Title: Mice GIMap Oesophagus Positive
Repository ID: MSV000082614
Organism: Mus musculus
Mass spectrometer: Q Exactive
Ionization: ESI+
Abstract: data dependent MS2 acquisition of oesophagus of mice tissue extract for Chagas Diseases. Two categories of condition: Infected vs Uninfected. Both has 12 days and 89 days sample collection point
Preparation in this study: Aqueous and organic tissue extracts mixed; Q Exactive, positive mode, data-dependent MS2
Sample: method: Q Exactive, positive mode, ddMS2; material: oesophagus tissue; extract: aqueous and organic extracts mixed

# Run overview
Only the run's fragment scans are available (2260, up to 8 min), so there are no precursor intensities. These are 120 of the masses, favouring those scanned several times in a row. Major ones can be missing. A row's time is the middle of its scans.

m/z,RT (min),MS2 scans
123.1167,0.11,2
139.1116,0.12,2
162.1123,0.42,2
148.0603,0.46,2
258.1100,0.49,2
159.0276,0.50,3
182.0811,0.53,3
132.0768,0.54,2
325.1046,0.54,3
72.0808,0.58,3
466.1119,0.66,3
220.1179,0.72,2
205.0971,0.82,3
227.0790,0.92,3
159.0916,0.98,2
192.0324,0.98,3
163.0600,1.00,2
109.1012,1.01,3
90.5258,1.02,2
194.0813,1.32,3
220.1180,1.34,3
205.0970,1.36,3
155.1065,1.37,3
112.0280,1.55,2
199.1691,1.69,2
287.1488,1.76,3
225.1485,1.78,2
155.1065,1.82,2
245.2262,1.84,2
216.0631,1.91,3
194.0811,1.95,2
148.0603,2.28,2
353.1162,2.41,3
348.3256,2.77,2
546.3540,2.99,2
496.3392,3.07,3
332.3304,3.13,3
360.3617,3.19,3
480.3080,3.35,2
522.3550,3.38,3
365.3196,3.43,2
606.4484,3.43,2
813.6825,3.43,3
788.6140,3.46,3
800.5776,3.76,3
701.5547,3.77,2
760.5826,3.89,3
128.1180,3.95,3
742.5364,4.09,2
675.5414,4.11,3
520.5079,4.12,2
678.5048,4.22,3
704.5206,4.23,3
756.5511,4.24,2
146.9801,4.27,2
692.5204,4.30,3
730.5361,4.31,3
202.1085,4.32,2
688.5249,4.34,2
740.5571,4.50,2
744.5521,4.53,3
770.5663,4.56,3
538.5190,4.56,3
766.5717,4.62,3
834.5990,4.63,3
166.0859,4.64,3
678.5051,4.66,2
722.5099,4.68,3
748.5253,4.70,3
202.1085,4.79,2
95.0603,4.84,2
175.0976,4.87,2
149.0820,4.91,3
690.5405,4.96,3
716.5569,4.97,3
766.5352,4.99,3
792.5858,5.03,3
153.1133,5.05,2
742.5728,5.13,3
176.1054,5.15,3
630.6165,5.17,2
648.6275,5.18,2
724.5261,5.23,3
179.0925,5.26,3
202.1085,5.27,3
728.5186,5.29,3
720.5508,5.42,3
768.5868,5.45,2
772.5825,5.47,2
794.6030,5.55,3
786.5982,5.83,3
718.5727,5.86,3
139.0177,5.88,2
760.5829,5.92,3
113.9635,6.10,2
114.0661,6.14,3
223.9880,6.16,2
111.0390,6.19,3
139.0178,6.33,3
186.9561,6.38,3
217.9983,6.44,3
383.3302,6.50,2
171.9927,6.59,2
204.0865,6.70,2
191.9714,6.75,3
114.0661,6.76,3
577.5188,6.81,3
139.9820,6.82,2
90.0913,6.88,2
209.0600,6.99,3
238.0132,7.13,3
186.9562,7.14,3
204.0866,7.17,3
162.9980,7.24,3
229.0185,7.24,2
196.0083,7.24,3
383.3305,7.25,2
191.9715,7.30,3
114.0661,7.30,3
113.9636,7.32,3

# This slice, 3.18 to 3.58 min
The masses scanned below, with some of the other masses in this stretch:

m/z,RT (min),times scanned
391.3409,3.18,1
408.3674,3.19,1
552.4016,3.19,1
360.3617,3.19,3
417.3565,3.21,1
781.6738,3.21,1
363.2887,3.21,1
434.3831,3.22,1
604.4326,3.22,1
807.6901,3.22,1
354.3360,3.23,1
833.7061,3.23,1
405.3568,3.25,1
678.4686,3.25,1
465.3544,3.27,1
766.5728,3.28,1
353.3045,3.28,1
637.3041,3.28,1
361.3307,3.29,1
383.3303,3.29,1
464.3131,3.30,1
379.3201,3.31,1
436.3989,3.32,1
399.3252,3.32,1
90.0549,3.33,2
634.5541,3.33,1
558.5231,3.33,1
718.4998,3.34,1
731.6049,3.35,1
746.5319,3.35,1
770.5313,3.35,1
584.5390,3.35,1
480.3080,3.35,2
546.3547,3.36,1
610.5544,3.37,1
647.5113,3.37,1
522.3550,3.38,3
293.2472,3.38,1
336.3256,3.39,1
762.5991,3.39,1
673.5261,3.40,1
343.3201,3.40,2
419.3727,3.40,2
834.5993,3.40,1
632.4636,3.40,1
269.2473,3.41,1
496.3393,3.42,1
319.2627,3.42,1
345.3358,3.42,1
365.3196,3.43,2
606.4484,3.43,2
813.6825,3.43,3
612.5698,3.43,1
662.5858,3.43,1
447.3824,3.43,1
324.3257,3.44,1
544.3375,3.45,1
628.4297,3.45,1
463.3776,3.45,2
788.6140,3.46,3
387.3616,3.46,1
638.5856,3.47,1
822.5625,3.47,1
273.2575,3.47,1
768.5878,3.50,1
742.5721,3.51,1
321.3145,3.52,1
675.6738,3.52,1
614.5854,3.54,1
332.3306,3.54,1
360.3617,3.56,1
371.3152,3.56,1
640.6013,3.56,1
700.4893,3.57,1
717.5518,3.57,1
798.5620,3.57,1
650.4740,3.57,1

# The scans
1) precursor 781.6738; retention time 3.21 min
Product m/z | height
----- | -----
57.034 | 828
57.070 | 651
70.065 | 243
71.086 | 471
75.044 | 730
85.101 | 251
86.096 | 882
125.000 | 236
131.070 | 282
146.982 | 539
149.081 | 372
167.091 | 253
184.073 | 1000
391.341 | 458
By mass alone: 167.091 C6H15O5+, 149.081 C6H13O4+, 131.070 C6H11O3+, 86.096 C5H12N+, 85.101 C6H13+, 75.044 C3H7O2+, 71.086 C5H11+, 70.065 C4H8N+, 57.070 C4H9+, 57.034 C3H5O+. Formula: undetermined. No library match.

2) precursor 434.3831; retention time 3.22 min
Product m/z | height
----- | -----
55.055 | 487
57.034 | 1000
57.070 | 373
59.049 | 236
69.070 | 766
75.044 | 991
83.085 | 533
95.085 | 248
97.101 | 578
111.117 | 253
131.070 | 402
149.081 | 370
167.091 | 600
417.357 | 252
Ion C24H52NO5+, likely [M+NH4]+ of C24H48O5; structure open. Likely class: Glycerolipids.
Chance of each structure for C24H48O5 [M+NH4]+:
CCCCCCCCC=CCCCCCCCCOCC(O)COCC(O)CO, p=0.26
not listed, p=0.74
Peak formulas, by exact mass:
55.055: C4H7+
57.034: C3H5O+
57.070: C4H9+
59.049: C3H7O+
69.070: C5H9+
75.044: C3H7O2+
83.085: C6H11+
95.085: C7H11+
97.101: C7H13+
111.117: C8H15+
131.070: C6H11O3+
149.081: C6H13O4+
167.091: C6H15O5+
417.357: C24H49O5+

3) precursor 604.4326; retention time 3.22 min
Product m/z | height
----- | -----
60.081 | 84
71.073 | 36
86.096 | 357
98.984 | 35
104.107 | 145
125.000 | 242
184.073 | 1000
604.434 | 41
lysophosphatidylcholine; LPC 24:2; C32H62NO7P; [M+H]+.
Peak formulas, by exact mass:
60.081: C3H10N+
86.096: C5H12N+
104.107: C5H14NO+
125.000: C2H6O4P+
184.073: C5H15NO4P+
604.434: C32H63NO7P+ (precursor)

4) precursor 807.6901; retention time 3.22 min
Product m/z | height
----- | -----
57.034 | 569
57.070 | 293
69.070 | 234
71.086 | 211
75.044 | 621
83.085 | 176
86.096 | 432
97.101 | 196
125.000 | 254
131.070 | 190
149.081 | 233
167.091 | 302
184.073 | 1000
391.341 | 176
By mass alone: 167.091 C6H15O5+, 149.081 C6H13O4+, 131.070 C6H11O3+, 97.101 C7H13+, 86.096 C5H12N+, 83.085 C6H11+, 75.044 C3H7O2+, 71.086 C5H11+, 69.070 C5H9+, 57.070 C4H9+, 57.034 C3H5O+. Formula: undetermined. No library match.

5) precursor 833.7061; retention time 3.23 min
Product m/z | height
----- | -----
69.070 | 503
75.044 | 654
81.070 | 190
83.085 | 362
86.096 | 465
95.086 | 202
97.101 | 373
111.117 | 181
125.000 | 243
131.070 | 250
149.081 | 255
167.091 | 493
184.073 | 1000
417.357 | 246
Appears at about the same time as scan 2, and the two masses fit one molecule, C24H48O5, as [M+NH4]+ there and [2M+H]+ here. Going by this scan only: By mass alone: 167.091 C6H15O5+, 149.081 C6H13O4+, 131.070 C6H11O3+, 111.117 C8H15+, 97.101 C7H13+, 95.086 C7H11+, 86.096 C5H12N+, 83.085 C6H11+, 81.070 C6H9+, 75.044 C3H7O2+, 69.070 C5H9+. Formula: undetermined. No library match.

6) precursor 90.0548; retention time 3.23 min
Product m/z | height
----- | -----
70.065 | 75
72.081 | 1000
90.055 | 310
The ion is C3H8NO2+. Much of the strong signal is not assigned to this ion.

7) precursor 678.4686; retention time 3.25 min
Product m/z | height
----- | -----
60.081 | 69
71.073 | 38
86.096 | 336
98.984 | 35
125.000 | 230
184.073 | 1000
The ion is C35H69NO9P+. Likely class: Glycerophospholipids.
Peak formulas, by exact mass:
60.081: C3H10N+
86.096: C5H12N+
125.000: C2H6O4P+
184.073: C5H15NO4P+

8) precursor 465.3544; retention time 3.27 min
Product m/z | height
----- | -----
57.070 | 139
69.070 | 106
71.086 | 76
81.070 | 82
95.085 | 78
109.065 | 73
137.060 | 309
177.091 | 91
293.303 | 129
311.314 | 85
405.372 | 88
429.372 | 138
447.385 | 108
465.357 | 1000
By mass alone: 137.060 C8H9O2+, 109.065 C7H9O+, 95.085 C7H11+, 81.070 C6H9+, 71.086 C5H11+, 69.070 C5H9+, 57.070 C4H9+. Formula: undetermined. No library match.

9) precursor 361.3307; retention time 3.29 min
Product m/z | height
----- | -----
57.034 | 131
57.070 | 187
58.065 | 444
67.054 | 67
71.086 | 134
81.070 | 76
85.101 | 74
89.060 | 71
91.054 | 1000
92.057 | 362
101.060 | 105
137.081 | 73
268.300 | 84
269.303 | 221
The ion is C21H45O4+. Another ion of the same compound would help confirm this.
Peak formulas, by exact mass:
57.034: C3H5O+
57.070: C4H9+
67.054: C5H7+
71.086: C5H11+
81.070: C6H9+
85.101: C6H13+
91.054: C7H7+
101.060: C5H9O2+
137.081: C5H13O4+

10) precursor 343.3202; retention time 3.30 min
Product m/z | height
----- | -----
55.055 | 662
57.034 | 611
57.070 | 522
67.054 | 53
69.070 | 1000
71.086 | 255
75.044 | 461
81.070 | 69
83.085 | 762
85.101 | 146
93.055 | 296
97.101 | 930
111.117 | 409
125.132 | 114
Probably MG O-18:1, C21H42O3, as [M+H]+.
Peak formulas, by exact mass:
55.055: C4H7+
57.034: C3H5O+
57.070: C4H9+
67.054: C5H7+
69.070: C5H9+
71.086: C5H11+
75.044: C3H7O2+
81.070: C6H9+
83.085: C6H11+
85.101: C6H13+
93.055: C3H9O3+
97.101: C7H13+
111.117: C8H15+
125.132: C9H17+

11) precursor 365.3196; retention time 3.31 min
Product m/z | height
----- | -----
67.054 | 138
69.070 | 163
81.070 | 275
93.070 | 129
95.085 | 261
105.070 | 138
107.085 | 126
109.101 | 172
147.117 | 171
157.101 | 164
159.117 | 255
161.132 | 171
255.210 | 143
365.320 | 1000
Ion C27H41+, likely [M+H-2H2O]+ of C27H44O2; structure open. Likely class: Steroids and steroid derivatives. A better scan would help confirm this.
Peak formulas, by exact mass:
67.054: C5H7+
69.070: C5H9+
81.070: C6H9+
93.070: C7H9+
95.085: C7H11+
105.070: C8H9+
107.085: C8H11+
109.101: C8H13+
147.117: C11H15+
157.101: C12H13+
159.117: C12H15+
161.132: C12H17+
255.210: C19H27+
365.320: C27H41+ (precursor)

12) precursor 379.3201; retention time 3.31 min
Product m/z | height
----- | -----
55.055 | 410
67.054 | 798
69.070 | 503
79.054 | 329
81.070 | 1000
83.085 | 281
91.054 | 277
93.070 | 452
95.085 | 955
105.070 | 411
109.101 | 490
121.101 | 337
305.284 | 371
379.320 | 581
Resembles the [M+H-H2O]+ spectrum of MG 16:1 (m/z 311.2581); the precursor differs by +C5H8. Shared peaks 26, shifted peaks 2. Ion formula C24H43O3+. The link is tentative.
Peak formulas, by exact mass:
55.055: C4H7+
67.054: C5H7+
69.070: C5H9+
79.054: C6H7+
81.070: C6H9+
83.085: C6H11+
93.070: C7H9+
95.085: C7H11+
105.070: C8H9+
109.101: C8H13+
121.101: C9H13+
305.284: C21H37O+
379.320: C24H43O3+ (precursor)

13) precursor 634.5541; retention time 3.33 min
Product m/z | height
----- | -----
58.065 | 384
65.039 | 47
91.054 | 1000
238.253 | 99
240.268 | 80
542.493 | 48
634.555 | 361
Tentative formulas, best first: C43H72NO2+ 0.88. Assuming C43H72NO2+: peaks explained: 542.493 C36H64NO2+, 240.268 C16H34N+, 238.253 C16H32N+, 91.054 C7H7+, 65.039 C5H5+. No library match.

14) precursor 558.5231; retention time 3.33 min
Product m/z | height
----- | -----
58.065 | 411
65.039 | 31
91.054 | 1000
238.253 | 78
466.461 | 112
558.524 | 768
Best ion formula, uncertain: C37H68NO2+.
Peak formulas, by exact mass:
58.065: C3H8N+
91.054: C7H7+
238.253: C16H32N+
466.461: C30H60NO2+
558.524: C37H68NO2+ (precursor)

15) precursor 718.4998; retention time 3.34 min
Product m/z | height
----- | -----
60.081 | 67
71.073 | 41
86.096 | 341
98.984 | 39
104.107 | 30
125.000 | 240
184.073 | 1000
Formula only (level 4): C38H72NO9P, [M+H]+.
Peak formulas, by exact mass:
60.081: C3H10N+
86.096: C5H12N+
125.000: C2H6O4P+
184.073: C5H15NO4P+

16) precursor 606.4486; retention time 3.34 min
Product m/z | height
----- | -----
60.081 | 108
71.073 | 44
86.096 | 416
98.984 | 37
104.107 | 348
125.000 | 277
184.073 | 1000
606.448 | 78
Lipid: LPC 24:1 (C32H64NO7P, [M+H]+).
Peak formulas, by exact mass:
60.081: C3H10N+
86.096: C5H12N+
104.107: C5H14NO+
125.000: C2H6O4P+
184.073: C5H15NO4P+
606.448: C32H65NO7P+ (precursor)

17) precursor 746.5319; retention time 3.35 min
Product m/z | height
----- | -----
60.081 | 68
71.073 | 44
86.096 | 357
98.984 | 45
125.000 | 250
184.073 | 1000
[M+H]+ of PC 32:2;O, C40H76NO9P.
Peak formulas, by exact mass:
60.081: C3H10N+
86.096: C5H12N+
98.984: H4O4P+
125.000: C2H6O4P+
184.073: C5H15NO4P+

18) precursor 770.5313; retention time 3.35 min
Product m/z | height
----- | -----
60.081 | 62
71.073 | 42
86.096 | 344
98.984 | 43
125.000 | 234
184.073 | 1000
Tentatively the lipid PC 34:4;O (C42H76NO9P, [M+H]+).
Peak formulas, by exact mass:
60.081: C3H10N+
86.096: C5H12N+
98.984: H4O4P+
125.000: C2H6O4P+
184.073: C5H15NO4P+

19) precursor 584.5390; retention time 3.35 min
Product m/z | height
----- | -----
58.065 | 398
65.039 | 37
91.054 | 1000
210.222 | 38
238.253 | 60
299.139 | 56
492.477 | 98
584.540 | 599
Best ion formula, uncertain: C39H70NO2+.
Peak formulas, by exact mass:
58.065: C3H8N+
91.054: C7H7+
238.253: C16H32N+
492.477: C32H62NO2+
584.540: C39H70NO2+ (precursor)

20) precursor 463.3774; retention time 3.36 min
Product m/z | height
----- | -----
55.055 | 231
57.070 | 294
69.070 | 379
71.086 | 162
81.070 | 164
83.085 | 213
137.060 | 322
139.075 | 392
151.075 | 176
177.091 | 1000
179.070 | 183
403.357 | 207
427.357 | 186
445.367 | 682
The ion is C29H51O4+.
Peak formulas, by exact mass:
55.055: C4H7+
57.070: C4H9+
69.070: C5H9+
71.086: C5H11+
81.070: C6H9+
83.085: C6H11+
137.060: C8H9O2+
139.075: C8H11O2+
151.075: C9H11O2+
177.091: C11H13O2+
179.070: C10H11O3+
403.357: C27H47O2+
427.357: C29H47O2+
445.367: C29H49O3+

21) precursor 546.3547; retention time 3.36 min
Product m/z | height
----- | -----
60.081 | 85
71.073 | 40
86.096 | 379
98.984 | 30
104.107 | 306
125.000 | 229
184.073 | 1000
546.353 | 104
Tentatively the lipid LPC 20:3 (C28H52NO7P, [M+H]+).
Peak formulas, by exact mass:
60.081: C3H10N+
86.096: C5H12N+
104.107: C5H14NO+
125.000: C2H6O4P+
184.073: C5H15NO4P+
546.353: C28H53NO7P+ (precursor)

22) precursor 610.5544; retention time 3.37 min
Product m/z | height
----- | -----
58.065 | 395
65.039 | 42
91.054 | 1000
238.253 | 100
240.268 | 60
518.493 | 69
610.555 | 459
Best ion formula, uncertain: C41H72NO2+.
Peak formulas, by exact mass:
58.065: C3H8N+
65.039: C5H5+
91.054: C7H7+
238.253: C16H32N+
240.268: C16H34N+
518.493: C34H64NO2+
610.555: C41H72NO2+ (precursor)

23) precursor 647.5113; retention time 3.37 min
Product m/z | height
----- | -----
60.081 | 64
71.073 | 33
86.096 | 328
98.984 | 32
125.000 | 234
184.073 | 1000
Fragments are those of a sphingomyelin. Mass fits SM 30:1;O2, C35H71N2O6P, as [M+H]+.
Peak formulas, by exact mass:
60.081: C3H10N+
86.096: C5H12N+
125.000: C2H6O4P+
184.073: C5H15NO4P+

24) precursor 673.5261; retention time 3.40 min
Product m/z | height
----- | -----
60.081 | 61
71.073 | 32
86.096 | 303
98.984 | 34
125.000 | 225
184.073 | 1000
[M+H]+ of SM 32:2;O2, C37H73N2O6P (rule-based lipid annotation).
Peak formulas, by exact mass:
60.081: C3H10N+
86.096: C5H12N+
125.000: C2H6O4P+
184.073: C5H15NO4P+

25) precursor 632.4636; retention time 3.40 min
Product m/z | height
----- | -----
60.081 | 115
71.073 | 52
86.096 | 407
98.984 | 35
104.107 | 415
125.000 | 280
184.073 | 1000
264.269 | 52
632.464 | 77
Probably LPC 26:2, C34H66NO7P, as [M+H]+.
Peak formulas, by exact mass:
60.081: C3H10N+
86.096: C5H12N+
104.107: C5H14NO+
125.000: C2H6O4P+
184.073: C5H15NO4P+
264.269: C18H34N+
632.464: C34H67NO7P+ (precursor)

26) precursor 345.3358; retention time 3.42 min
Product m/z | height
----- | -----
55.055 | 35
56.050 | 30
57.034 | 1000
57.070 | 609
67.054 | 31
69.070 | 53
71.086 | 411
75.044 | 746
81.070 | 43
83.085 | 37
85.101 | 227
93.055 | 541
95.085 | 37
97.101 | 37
MG O-18:0, C21H44O3, [M+H]+ (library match).
Peak formulas, by exact mass:
55.055: C4H7+
57.034: C3H5O+
57.070: C4H9+
67.054: C5H7+
69.070: C5H9+
71.086: C5H11+
75.044: C3H7O2+
81.070: C6H9+
83.085: C6H11+
85.101: C6H13+
93.055: C3H9O3+
95.085: C7H11+
97.101: C7H13+

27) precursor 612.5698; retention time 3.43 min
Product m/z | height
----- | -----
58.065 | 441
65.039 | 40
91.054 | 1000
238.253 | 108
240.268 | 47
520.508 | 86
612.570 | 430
Level 4: C41H74NO2+.
Peak formulas, by exact mass:
58.065: C3H8N+
91.054: C7H7+
238.253: C16H32N+
240.268: C16H34N+
520.508: C34H66NO2+
612.570: C41H74NO2+ (precursor)

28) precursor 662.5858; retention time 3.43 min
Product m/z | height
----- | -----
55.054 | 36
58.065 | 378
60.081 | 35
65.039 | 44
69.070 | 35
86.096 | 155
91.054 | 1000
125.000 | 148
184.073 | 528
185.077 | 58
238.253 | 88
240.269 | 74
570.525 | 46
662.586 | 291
By mass alone: 91.054 C7H7+, 86.096 C5H12N+, 58.065 C3H8N+. Formula: undetermined. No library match.

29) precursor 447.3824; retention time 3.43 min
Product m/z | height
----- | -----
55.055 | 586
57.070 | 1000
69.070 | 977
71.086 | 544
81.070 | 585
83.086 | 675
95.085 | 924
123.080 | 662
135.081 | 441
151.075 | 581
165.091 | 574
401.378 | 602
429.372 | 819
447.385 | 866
The ion is C29H51O3+.
Peak formulas, by exact mass:
55.055: C4H7+
57.070: C4H9+
69.070: C5H9+
71.086: C5H11+
81.070: C6H9+
83.086: C6H11+
95.085: C7H11+
123.080: C8H11O+
135.081: C9H11O+
151.075: C9H11O2+
165.091: C10H13O2+
401.378: C28H49O+
429.372: C29H49O2+
447.385: C29H51O3+ (precursor)

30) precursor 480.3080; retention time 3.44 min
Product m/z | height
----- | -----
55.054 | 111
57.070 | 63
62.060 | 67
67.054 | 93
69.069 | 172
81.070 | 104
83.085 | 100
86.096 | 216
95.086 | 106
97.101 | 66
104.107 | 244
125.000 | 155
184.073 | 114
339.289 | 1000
The ion is C23H47NO7P+. Likely class: Glycerophospholipids.
Peak formulas, by exact mass:
55.054: C4H7+
57.070: C4H9+
62.060: C2H8NO+
67.054: C5H7+
69.069: C5H9+
81.070: C6H9+
83.085: C6H11+
86.096: C5H12N+
95.086: C7H11+
97.101: C7H13+
104.107: C5H14NO+
125.000: C2H6O4P+
184.073: C5H15NO4P+
339.289: C21H39O3+

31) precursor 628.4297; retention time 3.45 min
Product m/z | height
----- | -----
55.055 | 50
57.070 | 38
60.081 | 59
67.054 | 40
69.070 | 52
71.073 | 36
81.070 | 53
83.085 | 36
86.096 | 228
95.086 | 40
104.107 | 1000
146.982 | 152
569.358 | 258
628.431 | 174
Appears at about the same time as scan 16, and together they fit one molecule, C32H64NO7P, as [M+H]+ there and [M+Na]+ here. [M+Na]+ of LPC 24:1, C32H64NO7P.
Peak formulas, by exact mass:
55.055: C4H7+
60.081: C3H10N+
69.070: C5H9+
81.070: C6H9+
86.096: C5H12N+
104.107: C5H14NO+
146.982: C2H5NaO4P+
569.358: C29H55NaO7P+
628.431: C32H64NNaO7P+ (precursor)

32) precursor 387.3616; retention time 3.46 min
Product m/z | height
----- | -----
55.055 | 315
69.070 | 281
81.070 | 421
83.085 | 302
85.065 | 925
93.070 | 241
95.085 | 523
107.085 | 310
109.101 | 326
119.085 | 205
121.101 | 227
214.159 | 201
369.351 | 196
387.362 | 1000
The ion is C27H47O+. Likely class: Steroids and steroid derivatives.
Chance of each structure for C27H46O [M+H]+:
Cholestan-3-One, CC(C)CCCC(C)C1CCC2C3CCC4CC(=O)CCC4(C)C3CCC12C, p=0.20
CC(C)CCCC(C)C1C(O)CC2C3CC=C4CCCCC4(C)C3CCC21C, p=0.06
CCCCCCCCC1CCC2C3CCC4CC(=O)CCC4(C)C3CCC12C, p=0.06
CC(C)CCCC(C)C1CCC2C3CCC4CCC(=O)CC4(C)C3CCC12C, p=0.05
CCCCCCC(C)C1CCC2C3CCC4CC(=O)CCC4(C)C3CCC12C, p=0.04
not listed, p=0.59
Peak formulas, by exact mass:
55.055: C4H7+
69.070: C5H9+
81.070: C6H9+
83.085: C6H11+
85.065: C5H9O+
93.070: C7H9+
95.085: C7H11+
107.085: C8H11+
109.101: C8H13+
119.085: C9H11+
121.101: C9H13+
369.351: C27H45+
387.362: C27H47O+ (precursor)

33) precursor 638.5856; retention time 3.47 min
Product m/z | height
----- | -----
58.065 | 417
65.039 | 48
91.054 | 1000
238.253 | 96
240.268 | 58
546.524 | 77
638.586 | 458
Best ion formula, uncertain: C43H76NO2+.
Peak formulas, by exact mass:
58.065: C3H8N+
65.039: C5H5+
91.054: C7H7+
238.253: C16H32N+
240.268: C16H34N+
546.524: C36H68NO2+
638.586: C43H76NO2+ (precursor)

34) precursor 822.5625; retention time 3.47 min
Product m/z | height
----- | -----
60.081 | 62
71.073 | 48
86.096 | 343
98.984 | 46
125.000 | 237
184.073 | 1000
Ion C46H81NO9P+, likely [M+H]+ of C46H80NO9P; structure open. Likely class: Glycerophospholipids.
Peak formulas, by exact mass:
60.081: C3H10N+
86.096: C5H12N+
98.984: H4O4P+
125.000: C2H6O4P+
184.073: C5H15NO4P+

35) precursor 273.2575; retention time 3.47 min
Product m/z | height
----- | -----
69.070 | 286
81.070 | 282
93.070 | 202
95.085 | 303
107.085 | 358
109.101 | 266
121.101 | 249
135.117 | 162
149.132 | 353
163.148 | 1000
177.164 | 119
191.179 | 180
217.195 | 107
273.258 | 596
The ion is C20H33+.
Peak formulas, by exact mass:
69.070: C5H9+
81.070: C6H9+
93.070: C7H9+
95.085: C7H11+
107.085: C8H11+
109.101: C8H13+
121.101: C9H13+
135.117: C10H15+
149.132: C11H17+
163.148: C12H19+
177.164: C13H21+
191.179: C14H23+
217.195: C16H25+
273.258: C20H33+ (precursor)

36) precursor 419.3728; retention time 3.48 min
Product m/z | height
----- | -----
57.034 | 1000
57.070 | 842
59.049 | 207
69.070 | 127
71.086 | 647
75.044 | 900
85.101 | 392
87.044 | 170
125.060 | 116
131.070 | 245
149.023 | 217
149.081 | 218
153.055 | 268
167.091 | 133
Tentatively 3-(2-hydroxy-3-octadecoxypropoxy)propane-1,2-diol, CCCCCCCCCCCCCCCCCCOCC(O)COCC(O)CO or a related isomer (C24H50O5, [M+H]+). Likely class: Glycerolipids.
Chance of each structure for C24H50O5 [M+H]+:
3-(2-hydroxy-3-octadecoxypropoxy)propane-1,2-diol, CCCCCCCCCCCCCCCCCCOCC(O)COCC(O)CO, p=0.30
CC(C)CCCCCCCCCCCCCCCOCC(O)COCC(O)CO, p=0.23
CCCCCCC(C)CCCCCCCCCCOCC(O)COCC(O)CO, p=0.05
not listed, p=0.42
Peak formulas, by exact mass:
57.034: C3H5O+
57.070: C4H9+
59.049: C3H7O+
69.070: C5H9+
71.086: C5H11+
75.044: C3H7O2+
85.101: C6H13+
87.044: C4H7O2+
125.060: C7H9O2+
131.070: C6H11O3+
149.081: C6H13O4+
167.091: C6H15O5+

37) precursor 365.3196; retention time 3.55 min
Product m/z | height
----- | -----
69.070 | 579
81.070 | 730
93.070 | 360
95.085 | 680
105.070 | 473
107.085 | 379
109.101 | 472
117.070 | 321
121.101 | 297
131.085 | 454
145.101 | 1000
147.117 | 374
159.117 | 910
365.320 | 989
The ion is C27H41+. Likely class: Steroids and steroid derivatives.
Chance of each structure for C27H44O2 [M+H-2H2O]+:
CC(C)=CCCC(C)C1CCC2C3C(O)C=C4CC(O)CCC4(C)C3CCC12C, p=0.09
cholesta-5,7-dien-3beta,25-diol, CC(CCCC(C)(C)O)C1CCC2C3=CC=C4CC(O)CCC4(C)C3CCC21C, p=0.04
not listed, p=0.87
Peak formulas, by exact mass:
69.070: C5H9+
81.070: C6H9+
93.070: C7H9+
95.085: C7H11+
105.070: C8H9+
107.085: C8H11+
109.101: C8H13+
117.070: C9H9+
121.101: C9H13+
131.085: C10H11+
145.101: C11H13+
147.117: C11H15+
159.117: C12H15+
365.320: C27H41+ (precursor)

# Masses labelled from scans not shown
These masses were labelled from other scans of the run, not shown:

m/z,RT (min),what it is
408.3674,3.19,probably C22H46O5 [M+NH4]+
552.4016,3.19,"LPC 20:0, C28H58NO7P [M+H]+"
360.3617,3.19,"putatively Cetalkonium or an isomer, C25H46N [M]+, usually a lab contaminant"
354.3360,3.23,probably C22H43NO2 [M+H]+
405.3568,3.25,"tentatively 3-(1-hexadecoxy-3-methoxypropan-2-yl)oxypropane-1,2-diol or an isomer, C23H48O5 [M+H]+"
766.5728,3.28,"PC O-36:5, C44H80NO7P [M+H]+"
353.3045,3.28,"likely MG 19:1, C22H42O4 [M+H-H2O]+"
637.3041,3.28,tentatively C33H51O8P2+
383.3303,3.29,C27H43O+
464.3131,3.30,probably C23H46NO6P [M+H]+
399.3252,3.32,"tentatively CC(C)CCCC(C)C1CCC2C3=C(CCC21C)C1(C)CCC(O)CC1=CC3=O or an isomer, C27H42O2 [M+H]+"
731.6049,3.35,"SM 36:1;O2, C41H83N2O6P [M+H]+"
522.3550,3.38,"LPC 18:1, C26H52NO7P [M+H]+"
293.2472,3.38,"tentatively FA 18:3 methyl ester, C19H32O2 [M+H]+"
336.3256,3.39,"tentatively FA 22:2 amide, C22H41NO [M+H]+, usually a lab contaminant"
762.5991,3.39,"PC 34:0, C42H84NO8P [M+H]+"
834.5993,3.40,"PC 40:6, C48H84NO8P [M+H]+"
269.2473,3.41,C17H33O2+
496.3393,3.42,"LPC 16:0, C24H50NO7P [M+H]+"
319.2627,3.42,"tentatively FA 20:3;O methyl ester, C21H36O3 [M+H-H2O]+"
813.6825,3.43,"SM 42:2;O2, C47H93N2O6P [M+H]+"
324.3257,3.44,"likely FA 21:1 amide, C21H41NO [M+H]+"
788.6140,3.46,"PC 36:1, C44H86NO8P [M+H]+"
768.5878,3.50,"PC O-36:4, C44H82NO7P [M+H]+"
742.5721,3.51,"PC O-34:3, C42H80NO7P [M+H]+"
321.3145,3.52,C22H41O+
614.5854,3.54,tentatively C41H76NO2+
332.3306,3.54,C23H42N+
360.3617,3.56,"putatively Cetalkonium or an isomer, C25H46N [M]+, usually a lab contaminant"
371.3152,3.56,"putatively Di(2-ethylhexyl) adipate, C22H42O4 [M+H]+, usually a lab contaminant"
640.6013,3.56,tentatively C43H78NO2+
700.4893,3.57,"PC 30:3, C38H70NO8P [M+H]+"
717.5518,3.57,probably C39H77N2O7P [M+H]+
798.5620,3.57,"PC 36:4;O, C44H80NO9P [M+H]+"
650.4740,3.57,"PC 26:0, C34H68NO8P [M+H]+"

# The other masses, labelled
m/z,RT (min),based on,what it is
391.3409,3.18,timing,probably [M+H]+ of the molecule that gives 408.3674 (C22H46O5)
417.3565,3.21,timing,probably [M+H]+ of the molecule that gives 434.3831 (C24H48O5)
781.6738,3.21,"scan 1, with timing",probably [2M+H]+ of the molecule that gives 408.3674 (C22H46O5)
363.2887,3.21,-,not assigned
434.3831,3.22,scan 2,probably C24H48O5 [M+NH4]+
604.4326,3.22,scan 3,"LPC 24:2, C32H62NO7P [M+H]+"
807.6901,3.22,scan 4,not assigned
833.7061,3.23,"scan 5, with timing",probably [2M+H]+ of the molecule that gives 434.3831 (C24H48O5)
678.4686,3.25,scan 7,C35H69NO9P+
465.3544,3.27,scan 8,not assigned
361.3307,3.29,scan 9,probably C21H45O4+
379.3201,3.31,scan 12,C24H43O3+
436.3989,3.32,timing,"probably [M+NH4]+ of the molecule that gives 419.3727 (C24H50O5), usually a lab contaminant"
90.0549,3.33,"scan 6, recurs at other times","probably C3H8NO2+ (the spectrum may be mixed) (perhaps background, or a peak's tail)"
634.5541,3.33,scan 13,not assigned
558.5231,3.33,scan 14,tentatively C37H68NO2+
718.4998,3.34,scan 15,probably C38H72NO9P [M+H]+
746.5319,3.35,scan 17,"PC 32:2;O, C40H76NO9P [M+H]+"
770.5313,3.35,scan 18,"tentatively PC 34:4;O, C42H76NO9P [M+H]+"
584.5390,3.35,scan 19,tentatively C39H70NO2+
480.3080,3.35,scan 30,C23H47NO7P+
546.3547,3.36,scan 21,"tentatively LPC 20:3, C28H52NO7P [M+H]+"
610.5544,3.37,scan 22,tentatively C41H72NO2+
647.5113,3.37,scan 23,"SM 30:1;O2, C35H71N2O6P [M+H]+"
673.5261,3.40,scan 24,"SM 32:2;O2, C37H73N2O6P [M+H]+"
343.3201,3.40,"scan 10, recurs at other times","likely MG O-18:1, C21H42O3 [M+H]+ (perhaps background, or a peak's tail)"
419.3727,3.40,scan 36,"tentatively 3-(2-hydroxy-3-octadecoxypropoxy)propane-1,2-diol or an isomer, C24H50O5 [M+H]+, usually a lab contaminant"
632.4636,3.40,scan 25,"likely LPC 26:2, C34H66NO7P [M+H]+"
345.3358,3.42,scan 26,"putatively MG O-18:0, C21H44O3 [M+H]+"
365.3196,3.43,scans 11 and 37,probably C27H44O2 [M+H-2H2O]+
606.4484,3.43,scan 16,"LPC 24:1, C32H64NO7P [M+H]+"
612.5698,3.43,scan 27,C41H74NO2+
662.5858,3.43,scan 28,not assigned
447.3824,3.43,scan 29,C29H51O3+
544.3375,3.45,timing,probably [M+Na]+ of the molecule that gives 522.3550 (LPC 18:1)
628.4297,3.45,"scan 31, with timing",probably [M+Na]+ of the molecule that gives 606.4484 (LPC 24:1)
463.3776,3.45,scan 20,C29H51O4+
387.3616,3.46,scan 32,C27H47O+
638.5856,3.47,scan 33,tentatively C43H76NO2+
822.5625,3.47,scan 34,probably C46H80NO9P [M+H]+
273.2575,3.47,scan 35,C20H33+
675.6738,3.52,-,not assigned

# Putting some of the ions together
- At 3.19 min, 3 masses probably come from one molecule, C22H46O5: 408.3674 [M+NH4]+, 391.3409 [M+H]+ and 781.6738 [2M+H]+.
- At 3.22 min, 3 masses probably come from one molecule, C24H48O5: 434.3831 [M+NH4]+, 417.3565 [M+H]+ and 833.7061 [2M+H]+.
- At 3.38 min, 2 masses probably come from one molecule, LPC 18:1 (C26H52NO7P): 522.3550 [M+H]+ and 544.3375 [M+Na]+.
- At 3.40 min, 2 masses probably come from one molecule, tentatively 3-(2-hydroxy-3-octadecoxypropoxy)propane-1,2-diol or an isomer (C24H50O5), usually a lab contaminant: 419.3727 [M+H]+ and 436.3989 [M+NH4]+.
- At 3.43 min, 2 masses probably come from one molecule, LPC 24:1 (C32H64NO7P): 606.4484 [M+H]+ and 628.4297 [M+Na]+.